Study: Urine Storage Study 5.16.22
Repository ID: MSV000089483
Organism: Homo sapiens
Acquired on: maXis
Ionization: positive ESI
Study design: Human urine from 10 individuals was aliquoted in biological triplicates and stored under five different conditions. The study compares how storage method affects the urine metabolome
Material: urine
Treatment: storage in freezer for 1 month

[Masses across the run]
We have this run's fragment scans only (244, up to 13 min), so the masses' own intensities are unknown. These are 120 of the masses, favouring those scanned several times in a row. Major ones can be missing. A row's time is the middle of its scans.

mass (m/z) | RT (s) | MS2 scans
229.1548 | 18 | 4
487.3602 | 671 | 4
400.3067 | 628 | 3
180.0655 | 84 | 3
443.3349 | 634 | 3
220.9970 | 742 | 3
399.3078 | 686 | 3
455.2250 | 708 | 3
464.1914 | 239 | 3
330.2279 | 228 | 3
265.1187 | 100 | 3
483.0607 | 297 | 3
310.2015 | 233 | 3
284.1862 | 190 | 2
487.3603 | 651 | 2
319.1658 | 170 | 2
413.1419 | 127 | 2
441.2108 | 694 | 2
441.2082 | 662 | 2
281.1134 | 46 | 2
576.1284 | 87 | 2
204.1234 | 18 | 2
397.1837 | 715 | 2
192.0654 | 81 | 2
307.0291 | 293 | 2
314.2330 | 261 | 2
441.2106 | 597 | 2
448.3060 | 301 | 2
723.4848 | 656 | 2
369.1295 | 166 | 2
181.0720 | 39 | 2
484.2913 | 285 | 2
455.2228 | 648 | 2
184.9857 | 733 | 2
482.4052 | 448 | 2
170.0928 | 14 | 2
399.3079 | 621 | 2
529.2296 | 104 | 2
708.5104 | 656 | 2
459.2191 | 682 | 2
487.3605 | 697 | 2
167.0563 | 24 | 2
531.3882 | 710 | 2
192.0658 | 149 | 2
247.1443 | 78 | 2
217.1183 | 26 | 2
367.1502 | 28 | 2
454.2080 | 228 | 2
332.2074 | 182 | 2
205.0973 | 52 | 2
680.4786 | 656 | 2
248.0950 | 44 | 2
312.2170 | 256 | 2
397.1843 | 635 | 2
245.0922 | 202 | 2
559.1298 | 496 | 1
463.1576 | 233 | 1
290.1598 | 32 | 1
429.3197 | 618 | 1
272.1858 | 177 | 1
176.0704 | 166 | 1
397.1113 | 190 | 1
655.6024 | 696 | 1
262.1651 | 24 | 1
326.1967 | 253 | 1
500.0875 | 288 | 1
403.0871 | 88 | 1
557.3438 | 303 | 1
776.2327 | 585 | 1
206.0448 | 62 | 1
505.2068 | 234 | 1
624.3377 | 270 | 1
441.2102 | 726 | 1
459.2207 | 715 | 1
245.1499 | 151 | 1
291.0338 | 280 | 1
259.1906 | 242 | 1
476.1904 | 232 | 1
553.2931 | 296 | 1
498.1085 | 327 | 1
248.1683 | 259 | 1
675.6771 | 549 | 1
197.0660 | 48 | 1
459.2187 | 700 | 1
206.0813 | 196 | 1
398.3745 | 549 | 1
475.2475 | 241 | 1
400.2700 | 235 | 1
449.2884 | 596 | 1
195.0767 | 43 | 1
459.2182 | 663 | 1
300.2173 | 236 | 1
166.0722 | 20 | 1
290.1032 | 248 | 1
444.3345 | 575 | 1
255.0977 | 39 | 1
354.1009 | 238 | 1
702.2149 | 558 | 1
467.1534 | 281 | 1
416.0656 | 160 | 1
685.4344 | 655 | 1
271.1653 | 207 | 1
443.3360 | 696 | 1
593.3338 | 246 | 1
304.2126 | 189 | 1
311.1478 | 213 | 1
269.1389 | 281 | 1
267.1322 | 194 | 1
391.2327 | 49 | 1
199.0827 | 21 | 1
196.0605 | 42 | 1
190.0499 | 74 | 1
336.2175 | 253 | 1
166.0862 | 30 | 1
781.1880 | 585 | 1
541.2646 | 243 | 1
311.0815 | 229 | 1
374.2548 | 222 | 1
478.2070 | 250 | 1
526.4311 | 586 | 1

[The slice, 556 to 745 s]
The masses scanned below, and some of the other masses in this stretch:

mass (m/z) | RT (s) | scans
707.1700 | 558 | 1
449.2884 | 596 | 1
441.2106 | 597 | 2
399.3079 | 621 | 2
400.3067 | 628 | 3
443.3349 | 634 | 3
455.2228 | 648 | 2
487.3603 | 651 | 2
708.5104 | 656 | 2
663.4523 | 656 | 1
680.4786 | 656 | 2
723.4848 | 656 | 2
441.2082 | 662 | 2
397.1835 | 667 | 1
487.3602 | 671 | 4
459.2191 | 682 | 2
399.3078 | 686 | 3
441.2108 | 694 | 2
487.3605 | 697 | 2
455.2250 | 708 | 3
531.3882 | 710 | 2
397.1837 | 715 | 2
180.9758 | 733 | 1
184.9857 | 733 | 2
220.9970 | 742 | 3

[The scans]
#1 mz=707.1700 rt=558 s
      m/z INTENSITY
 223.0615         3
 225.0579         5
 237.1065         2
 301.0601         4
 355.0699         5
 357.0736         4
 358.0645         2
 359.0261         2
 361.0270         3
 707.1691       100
Reads as siloxane background ion. This scan alone may not settle the call.

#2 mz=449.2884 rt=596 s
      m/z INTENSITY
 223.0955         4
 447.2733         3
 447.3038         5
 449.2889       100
Ion formula C24H42NaO6+; adduct and structure open. Another ion of the same compound would help confirm this.

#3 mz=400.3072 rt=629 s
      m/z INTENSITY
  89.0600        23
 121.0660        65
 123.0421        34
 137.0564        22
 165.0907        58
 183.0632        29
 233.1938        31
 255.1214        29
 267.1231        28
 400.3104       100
Ion formula probably C22H42NO5+. This scan alone may not settle the call.

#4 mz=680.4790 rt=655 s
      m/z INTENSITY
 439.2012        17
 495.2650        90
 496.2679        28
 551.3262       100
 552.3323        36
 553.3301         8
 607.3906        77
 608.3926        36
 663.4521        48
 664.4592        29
Likely Tris(2,4-di-tert-butylphenyl)phosphate, CC(C)(C)c1ccc(OP(=O)(Oc2ccc(C(C)(C)C)cc2C(C)(C)C)Oc2ccc(C(C)(C)C)cc2C(C)(C)C)c(C(C)(C)C)c1 (C42H63O4P, [M+NH4]+). Likely class: Organic phosphoric acids and derivatives.
Peaks: 495.2650 C30H40O4P+; 551.3262 C34H48O4P+; 607.3906 C38H56O4P+; 663.4521 C42H64O4P+; 664.4592 C42H65O4P+•
Chance of each structure for C42H63O4P [M+NH4]+: 80% Tris(2,4-di-tert-butylphenyl)phosphate, CC(C)(C)c1ccc(OP(=O)(Oc2ccc(C(C)(C)C)cc2C(C)(C)C)Oc2ccc(C(C)(C)C)cc2C(C)(C)C)c(C(C)(C)C)c1; 20% not listed

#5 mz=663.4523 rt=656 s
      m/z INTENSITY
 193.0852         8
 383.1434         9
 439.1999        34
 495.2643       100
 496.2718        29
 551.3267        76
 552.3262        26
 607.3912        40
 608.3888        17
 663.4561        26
Comes out with scan 4, and together they fit one molecule, C42H63O4P, as [M+NH4]+ there and [M+H]+ here. [M+H]+, C42H63O4P, CC(C)(C)c1ccc(OP(=O)(Oc2ccc(C(C)(C)C)cc2C(C)(C)C)Oc2ccc(C(C)(C)C)cc2C(C)(C)C)c(C(C)(C)C)c1, Tris(2,4-di-tert-butylphenyl)phosphate [level 2]. Class: Organic acids and derivatives / Organic phosphoric acids and derivatives.
Peaks: 495.2643 C30H40O4P+; 496.2718 C30H41O4P+•; 551.3267 C34H48O4P+; 607.3912 C38H56O4P+; 663.4561 C42H64O4P+ (precursor)

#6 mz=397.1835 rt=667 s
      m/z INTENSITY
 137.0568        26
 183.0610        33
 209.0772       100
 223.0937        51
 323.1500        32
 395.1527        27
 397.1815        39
Ion formula C18H30NaO8+; adduct and structure open. This scan alone may not settle the call.

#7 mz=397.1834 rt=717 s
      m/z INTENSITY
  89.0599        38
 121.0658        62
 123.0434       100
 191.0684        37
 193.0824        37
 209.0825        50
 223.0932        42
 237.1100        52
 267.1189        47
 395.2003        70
C18H30NaO8+; most likely C18H30O8 as [M+Na]+. No structure assigned. This scan alone may not settle the call.
Peaks: 89.0599 C4H9O2+; 123.0434 C7H7O2+; 191.0684 C9H12NaO3+; 193.0824 C9H14NaO3+; 223.0932 C10H16NaO4+; 237.1100 C11H18NaO4+

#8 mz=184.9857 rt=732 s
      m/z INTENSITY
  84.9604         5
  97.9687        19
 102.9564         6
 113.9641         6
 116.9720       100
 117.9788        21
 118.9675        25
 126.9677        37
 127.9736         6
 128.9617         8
Reads as inorganic or metal-containing ion.

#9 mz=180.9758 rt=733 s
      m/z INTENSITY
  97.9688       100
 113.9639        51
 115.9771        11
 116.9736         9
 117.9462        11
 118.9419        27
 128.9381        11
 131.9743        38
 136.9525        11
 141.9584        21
Reads as inorganic or metal-containing ion.

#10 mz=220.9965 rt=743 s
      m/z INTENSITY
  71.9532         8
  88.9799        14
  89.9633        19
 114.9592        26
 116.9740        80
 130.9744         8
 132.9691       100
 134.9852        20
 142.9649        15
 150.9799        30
Reads as inorganic or metal-containing ion.

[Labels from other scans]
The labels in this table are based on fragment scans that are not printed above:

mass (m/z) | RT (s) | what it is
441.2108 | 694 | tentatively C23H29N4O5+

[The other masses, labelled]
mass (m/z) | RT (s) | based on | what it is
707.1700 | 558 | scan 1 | probably a siloxane background ion
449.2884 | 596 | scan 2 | probably C24H42NaO6+
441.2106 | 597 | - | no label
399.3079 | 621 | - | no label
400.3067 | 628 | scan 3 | tentatively C22H42NO5+
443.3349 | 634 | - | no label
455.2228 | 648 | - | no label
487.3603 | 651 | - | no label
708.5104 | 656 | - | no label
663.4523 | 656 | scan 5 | putatively Tris(2,4-di-tert-butylphenyl)phosphate, C42H63O4P [M+H]+, usually a lab contaminant
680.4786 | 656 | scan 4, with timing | probably [M+NH4]+ of the molecule that gives 663.4523 (putatively Tris(2,4-di-tert-butylphenyl)phosphate), usually a lab contaminant
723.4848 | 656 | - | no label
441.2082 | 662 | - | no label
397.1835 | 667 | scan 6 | probably C18H30NaO8+
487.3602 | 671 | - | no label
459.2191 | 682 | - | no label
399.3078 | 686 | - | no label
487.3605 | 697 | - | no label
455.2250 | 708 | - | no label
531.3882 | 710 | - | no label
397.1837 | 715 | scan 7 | probably C18H30O8 [M+Na]+
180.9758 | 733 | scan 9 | probably an inorganic or metal-containing ion
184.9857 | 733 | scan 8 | probably an inorganic or metal-containing ion
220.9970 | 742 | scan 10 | probably an inorganic or metal-containing ion

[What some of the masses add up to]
- At 656 s, 2 masses probably come from one molecule, putatively Tris(2,4-di-tert-butylphenyl)phosphate (C42H63O4P), usually a lab contaminant: 663.4523 [M+H]+ and 680.4786 [M+NH4]+.